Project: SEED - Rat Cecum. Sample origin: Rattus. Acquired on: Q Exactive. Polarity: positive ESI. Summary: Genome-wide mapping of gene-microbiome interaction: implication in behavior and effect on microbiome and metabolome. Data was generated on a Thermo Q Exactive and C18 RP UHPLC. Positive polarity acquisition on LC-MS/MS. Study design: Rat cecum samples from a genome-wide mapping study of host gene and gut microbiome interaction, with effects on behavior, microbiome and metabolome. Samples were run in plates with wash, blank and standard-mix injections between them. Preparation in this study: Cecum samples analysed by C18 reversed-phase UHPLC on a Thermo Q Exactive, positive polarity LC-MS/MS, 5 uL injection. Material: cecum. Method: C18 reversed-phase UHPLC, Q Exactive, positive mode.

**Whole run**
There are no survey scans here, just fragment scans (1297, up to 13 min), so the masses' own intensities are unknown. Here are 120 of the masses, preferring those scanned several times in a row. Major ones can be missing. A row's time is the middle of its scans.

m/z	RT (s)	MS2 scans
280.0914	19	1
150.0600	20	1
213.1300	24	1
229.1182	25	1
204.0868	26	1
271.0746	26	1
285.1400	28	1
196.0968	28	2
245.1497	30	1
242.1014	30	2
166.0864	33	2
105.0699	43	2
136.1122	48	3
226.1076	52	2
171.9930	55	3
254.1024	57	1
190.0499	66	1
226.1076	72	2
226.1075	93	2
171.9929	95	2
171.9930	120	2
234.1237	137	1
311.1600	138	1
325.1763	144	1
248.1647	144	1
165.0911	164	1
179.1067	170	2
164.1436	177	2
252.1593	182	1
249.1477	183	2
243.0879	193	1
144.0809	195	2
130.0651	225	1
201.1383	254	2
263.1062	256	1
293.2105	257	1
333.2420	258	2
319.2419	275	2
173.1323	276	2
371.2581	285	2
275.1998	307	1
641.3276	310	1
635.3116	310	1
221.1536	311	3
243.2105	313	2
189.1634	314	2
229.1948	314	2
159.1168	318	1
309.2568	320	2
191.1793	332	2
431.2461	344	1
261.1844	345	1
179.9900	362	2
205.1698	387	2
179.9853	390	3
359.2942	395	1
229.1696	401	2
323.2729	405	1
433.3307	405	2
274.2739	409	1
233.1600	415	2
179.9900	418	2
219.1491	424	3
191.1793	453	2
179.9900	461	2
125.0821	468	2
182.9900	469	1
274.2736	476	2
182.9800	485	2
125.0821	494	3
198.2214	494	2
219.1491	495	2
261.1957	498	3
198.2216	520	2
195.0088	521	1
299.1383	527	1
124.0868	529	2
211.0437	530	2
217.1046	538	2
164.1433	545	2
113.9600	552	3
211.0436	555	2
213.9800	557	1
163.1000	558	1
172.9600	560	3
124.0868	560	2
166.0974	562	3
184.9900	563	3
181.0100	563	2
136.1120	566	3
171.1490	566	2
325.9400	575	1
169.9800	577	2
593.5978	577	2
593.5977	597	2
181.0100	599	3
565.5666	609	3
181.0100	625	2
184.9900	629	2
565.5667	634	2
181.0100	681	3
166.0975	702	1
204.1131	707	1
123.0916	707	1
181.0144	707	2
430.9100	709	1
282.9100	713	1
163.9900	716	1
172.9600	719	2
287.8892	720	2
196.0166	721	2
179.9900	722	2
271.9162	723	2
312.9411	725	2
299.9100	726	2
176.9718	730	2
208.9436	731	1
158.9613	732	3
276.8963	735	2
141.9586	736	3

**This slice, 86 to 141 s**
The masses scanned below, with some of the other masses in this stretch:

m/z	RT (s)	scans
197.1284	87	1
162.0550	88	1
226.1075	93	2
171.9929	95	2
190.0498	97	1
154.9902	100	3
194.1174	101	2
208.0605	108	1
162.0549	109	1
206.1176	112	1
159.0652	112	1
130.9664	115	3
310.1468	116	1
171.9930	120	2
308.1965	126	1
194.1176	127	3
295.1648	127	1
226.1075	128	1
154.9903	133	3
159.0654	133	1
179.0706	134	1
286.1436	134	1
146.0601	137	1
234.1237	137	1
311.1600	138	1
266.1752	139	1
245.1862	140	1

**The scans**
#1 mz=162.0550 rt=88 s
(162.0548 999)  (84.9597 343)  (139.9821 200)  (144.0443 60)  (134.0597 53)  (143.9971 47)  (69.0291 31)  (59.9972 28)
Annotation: Tentative composition C9H8NO2+.

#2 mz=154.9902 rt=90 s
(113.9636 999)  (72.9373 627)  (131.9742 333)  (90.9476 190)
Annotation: Likely inorganic or metal-containing ion. Confidence 0.80.

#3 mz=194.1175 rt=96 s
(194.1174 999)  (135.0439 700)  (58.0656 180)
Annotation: Tentatively (4-carboxyphenyl)methyl-trimethylazanium, C[N+](C)(C)Cc1ccc(C(=O)O)cc1 (C11H16NO2, [M]+). Confidence 0.57.
Assigned peaks:
- m/z 58.0656 C3H8N+
- m/z 135.0439 C8H7O2+ (C3H9N lost)
- m/z 194.1174 C11H16NO2+ precursor
Chance of each structure for C11H16NO2 [M]+:
- 0.57 (4-carboxyphenyl)methyl-trimethylazanium, C[N+](C)(C)Cc1ccc(C(=O)O)cc1
- 0.06 (3-carboxyphenyl)methyl-trimethylazanium, C[N+](C)(C)Cc1cccc(C(=O)O)c1
- 0.37 other

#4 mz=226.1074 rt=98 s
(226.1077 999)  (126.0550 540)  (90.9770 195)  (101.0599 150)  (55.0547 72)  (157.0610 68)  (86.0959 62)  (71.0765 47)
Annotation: Tentative composition C11H16NO4+. Confidence 0.63.
Assigned peaks:
- m/z 55.0547 C4H7+
- m/z 86.0959 C5H12N+
- m/z 101.0599 C5H9O2+
- m/z 126.0550 C6H8NO2+
- m/z 226.1077 C11H16NO4+ precursor
Chance of each structure for C11H15NO4 [M+H]+:
- 0.35 5-(3-hydroxy-2-methyl-4-oxo-1-pyridinyl)pentanoic acid, Cc1c(O)c(=O)ccn1CCCCC(=O)O
- 0.65 other

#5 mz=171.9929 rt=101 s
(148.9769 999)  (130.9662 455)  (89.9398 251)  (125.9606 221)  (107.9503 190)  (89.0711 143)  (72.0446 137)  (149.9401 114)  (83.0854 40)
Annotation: Likely inorganic or metal-containing ion. Confidence 0.80.

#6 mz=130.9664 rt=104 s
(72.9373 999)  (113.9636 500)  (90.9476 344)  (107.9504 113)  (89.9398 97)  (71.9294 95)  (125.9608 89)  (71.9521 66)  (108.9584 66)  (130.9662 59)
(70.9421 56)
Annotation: Likely inorganic or metal-containing ion. Confidence 0.80.

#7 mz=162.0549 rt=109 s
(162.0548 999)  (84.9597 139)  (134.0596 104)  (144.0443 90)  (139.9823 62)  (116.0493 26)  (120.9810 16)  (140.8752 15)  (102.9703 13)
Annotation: Tentative composition C9H8NO2+.

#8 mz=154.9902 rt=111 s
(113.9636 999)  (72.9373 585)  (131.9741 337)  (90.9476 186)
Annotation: Likely inorganic or metal-containing ion. Confidence 0.80.

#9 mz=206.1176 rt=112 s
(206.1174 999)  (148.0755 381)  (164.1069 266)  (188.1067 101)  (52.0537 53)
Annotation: Ion C12H16NO2+, likely [M+H]+ of C12H15NO2; structure open. Confidence 0.89.
Assigned peaks:
- m/z 148.0755 C9H10NO+ (C3H6O lost)
- m/z 164.1069 C10H14NO+ (C2H2O lost)
- m/z 188.1067 C12H14NO+ (H2O lost)
- m/z 206.1174 C12H16NO2+ precursor
Chance of each structure for C12H15NO2 [M+H]+:
- 0.27 4-(3-methoxyanilino)pent-3-en-2-one, COc1cccc(NC(C)=CC(C)=O)c1
- 0.13 4-(4-methoxyanilino)pent-3-en-2-one, COc1ccc(NC(C)=CC(C)=O)cc1
- 0.05 COc1ccc(N=C(C)CC(C)=O)cc1
- 0.55 other

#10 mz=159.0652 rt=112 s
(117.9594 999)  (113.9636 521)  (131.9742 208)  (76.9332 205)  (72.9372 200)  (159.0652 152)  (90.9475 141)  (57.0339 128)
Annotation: Tentative composition C7H11O4+. A better scan would help confirm this. Some main peaks are unassigned, so the spectrum may be mixed.

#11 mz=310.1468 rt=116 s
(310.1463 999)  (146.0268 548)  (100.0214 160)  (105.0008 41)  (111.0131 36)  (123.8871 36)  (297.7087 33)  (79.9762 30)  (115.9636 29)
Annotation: Tentative composition C16H24NO3S+. A better scan would help confirm this. Confidence 0.80.
Assigned peaks:
- m/z 100.0214 C4H6NS+
- m/z 105.0008 C3H5O2S+
- m/z 146.0268 C5H8NO2S+
- m/z 310.1463 C16H24NO3S+ precursor
Chance of each structure for C16H23NO3S [M+H]+:
- 0.24 CCC(C)(C)c1ccc(OCC2NC(C(=O)O)CS2)cc1
- 0.07 Cc1ccc(C(C)(C)C)c(OCC2NC(C(=O)O)CS2)c1
- 0.69 other

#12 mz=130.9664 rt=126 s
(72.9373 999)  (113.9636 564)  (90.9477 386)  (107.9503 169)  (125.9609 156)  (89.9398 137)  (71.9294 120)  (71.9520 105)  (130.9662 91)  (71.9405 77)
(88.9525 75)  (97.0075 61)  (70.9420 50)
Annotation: Likely inorganic or metal-containing ion. Confidence 0.80.

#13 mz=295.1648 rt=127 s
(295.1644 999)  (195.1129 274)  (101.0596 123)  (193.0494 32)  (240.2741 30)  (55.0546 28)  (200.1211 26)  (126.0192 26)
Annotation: The ion is C15H23N2O4+. A better scan would help confirm this. Confidence 0.96.
Assigned peaks:
- m/z 55.0546 C4H7+
- m/z 101.0596 C5H9O2+
- m/z 126.0192 C5H4NO3+
- m/z 193.0494 C10H9O4+
- m/z 195.1129 C10H15N2O2+
- m/z 295.1644 C15H23N2O4+ precursor

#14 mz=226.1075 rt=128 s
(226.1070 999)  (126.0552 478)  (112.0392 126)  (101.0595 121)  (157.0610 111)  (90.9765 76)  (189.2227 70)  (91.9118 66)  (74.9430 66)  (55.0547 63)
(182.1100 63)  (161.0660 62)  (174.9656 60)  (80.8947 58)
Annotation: Tentative composition C11H16NO4+. A better scan would help confirm this. Confidence 0.84.
Assigned peaks:
- m/z 55.0547 C4H7+
- m/z 101.0595 C5H9O2+
- m/z 112.0392 C5H6NO2+
- m/z 126.0552 C6H8NO2+
- m/z 226.1070 C11H16NO4+ precursor
Chance of each structure for C11H15NO4 [M+H]+:
- 0.17 Cc1c(O)c(=O)ccn1C1CCC(CO)O1
- 0.83 other

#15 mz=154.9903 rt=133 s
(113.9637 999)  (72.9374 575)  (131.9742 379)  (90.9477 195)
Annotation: Likely inorganic or metal-containing ion. Confidence 0.80.

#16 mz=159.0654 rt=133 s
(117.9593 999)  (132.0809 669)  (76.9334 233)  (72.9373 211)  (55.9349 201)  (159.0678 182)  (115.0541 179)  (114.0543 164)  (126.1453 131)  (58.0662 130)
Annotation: Tentative composition C7H11O4+. A better scan would help confirm this. Some main peaks are unassigned, so the spectrum may be mixed.

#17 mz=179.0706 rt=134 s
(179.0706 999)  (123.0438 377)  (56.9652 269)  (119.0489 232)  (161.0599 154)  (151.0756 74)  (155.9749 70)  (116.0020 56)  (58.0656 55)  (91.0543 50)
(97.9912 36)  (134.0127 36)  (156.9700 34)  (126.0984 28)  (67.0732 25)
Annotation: Ion C10H11O3+, likely [M+H]+ of C10H10O3; structure open. Confidence 0.76.
Assigned peaks:
- m/z 91.0543 C7H7+ (C3H4O3 lost)
- m/z 119.0489 C8H7O+ (C2H4O2 lost)
- m/z 123.0438 C7H7O2+ (C3H4O lost)
- m/z 151.0756 C9H11O2+ (CO lost)
- m/z 161.0599 C10H9O2+ (H2O lost)
- m/z 179.0706 C10H11O3+ precursor
Chance of each structure for C10H10O3 [M+H]+:
- 0.09 5,6-dihydroxy-2-methyl-2,3-dihydroinden-1-one, CC1Cc2cc(O)c(O)cc2C1=O
- 0.05 Coniferyl aldehyde, COc1cc(C=CC=O)ccc1O
- 0.86 other

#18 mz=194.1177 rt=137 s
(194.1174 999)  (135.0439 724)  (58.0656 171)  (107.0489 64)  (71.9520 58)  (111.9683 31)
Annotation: Tentatively (4-carboxyphenyl)methyl-trimethylazanium, C[N+](C)(C)Cc1ccc(C(=O)O)cc1 (C11H16NO2, [M]+). Confidence 0.58.
Assigned peaks:
- m/z 58.0656 C3H8N+
- m/z 107.0489 C7H7O+ (C4H9NO lost)
- m/z 135.0439 C8H7O2+ (C3H9N lost)
- m/z 194.1174 C11H16NO2+ precursor
Chance of each structure for C11H16NO2 [M]+:
- 0.58 (4-carboxyphenyl)methyl-trimethylazanium, C[N+](C)(C)Cc1ccc(C(=O)O)cc1
- 0.06 (3-carboxyphenyl)methyl-trimethylazanium, C[N+](C)(C)Cc1cccc(C(=O)O)c1
- 0.36 other

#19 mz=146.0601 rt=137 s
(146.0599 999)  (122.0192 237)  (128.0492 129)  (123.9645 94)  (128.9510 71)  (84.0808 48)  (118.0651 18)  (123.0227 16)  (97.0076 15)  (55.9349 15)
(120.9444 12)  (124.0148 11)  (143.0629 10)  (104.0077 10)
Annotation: The ion is C9H8NO+.

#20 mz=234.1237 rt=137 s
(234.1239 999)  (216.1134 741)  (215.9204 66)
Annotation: Ion C12H16N3O2+, likely [M+H]+ of C12H15N3O2; structure open. A better scan would help confirm this. Confidence 0.84.
Assigned peaks:
- m/z 216.1134 C12H14N3O+ (H2O lost)
- m/z 234.1239 C12H16N3O2+ precursor

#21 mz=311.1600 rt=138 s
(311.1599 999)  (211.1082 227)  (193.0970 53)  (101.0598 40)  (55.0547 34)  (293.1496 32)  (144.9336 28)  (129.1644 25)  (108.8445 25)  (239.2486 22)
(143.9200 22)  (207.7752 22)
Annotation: Ion C15H23N2O5+, likely [M+H]+ of C15H22N2O5; structure open. A better scan would help confirm this. Confidence 0.76.
Assigned peaks:
- m/z 55.0547 C4H7+
- m/z 101.0598 C5H9O2+
- m/z 193.0970 C10H13N2O2+
- m/z 211.1082 C10H15N2O3+
- m/z 293.1496 C15H21N2O4+ (H2O lost)
- m/z 311.1599 C15H23N2O5+ precursor

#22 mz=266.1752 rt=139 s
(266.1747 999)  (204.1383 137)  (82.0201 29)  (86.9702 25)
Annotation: Ion C15H24NO3+, likely [M+H]+ of C15H23NO3; structure open. Confidence 0.88.
Assigned peaks:
- m/z 204.1383 C13H18NO+ (C2H6O2 lost)
- m/z 266.1747 C15H24NO3+ precursor

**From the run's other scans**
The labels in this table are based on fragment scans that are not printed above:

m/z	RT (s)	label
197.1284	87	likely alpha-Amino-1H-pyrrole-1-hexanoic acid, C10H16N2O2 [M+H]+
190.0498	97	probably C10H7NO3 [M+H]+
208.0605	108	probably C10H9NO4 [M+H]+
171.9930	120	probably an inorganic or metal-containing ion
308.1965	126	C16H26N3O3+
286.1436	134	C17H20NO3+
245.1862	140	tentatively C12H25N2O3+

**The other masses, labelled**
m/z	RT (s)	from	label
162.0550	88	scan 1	tentatively C9H8NO2+
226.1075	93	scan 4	tentatively C11H16NO4+
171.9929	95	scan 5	probably an inorganic or metal-containing ion
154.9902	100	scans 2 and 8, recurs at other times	probably an inorganic or metal-containing ion (perhaps background, or a peak's tail)
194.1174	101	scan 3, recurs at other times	tentatively (4-carboxyphenyl)methyl-trimethylazanium, C11H16NO2 [M]+, usually a lab contaminant (perhaps background, or a peak's tail)
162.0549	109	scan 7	tentatively C9H8NO2+
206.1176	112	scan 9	probably C12H15NO2 [M+H]+
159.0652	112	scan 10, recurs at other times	tentatively C7H11O4+ (the spectrum may be mixed) (perhaps background, or a peak's tail)
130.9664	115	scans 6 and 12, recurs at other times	probably an inorganic or metal-containing ion (perhaps background, or a peak's tail)
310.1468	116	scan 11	tentatively C16H24NO3S+
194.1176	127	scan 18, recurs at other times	tentatively (4-carboxyphenyl)methyl-trimethylazanium, C11H16NO2 [M]+, usually a lab contaminant (perhaps background, or a peak's tail)
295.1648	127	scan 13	probably C15H23N2O4+
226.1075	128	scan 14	tentatively C11H16NO4+
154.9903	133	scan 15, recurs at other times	probably an inorganic or metal-containing ion (perhaps background, or a peak's tail)
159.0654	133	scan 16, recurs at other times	tentatively C7H11O4+ (the spectrum may be mixed) (perhaps background, or a peak's tail)
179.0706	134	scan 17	probably C10H10O3 [M+H]+
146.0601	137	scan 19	probably C9H8NO+
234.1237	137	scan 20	probably C12H15N3O2 [M+H]+
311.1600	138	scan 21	probably C15H22N2O5 [M+H]+
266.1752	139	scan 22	probably C15H23NO3 [M+H]+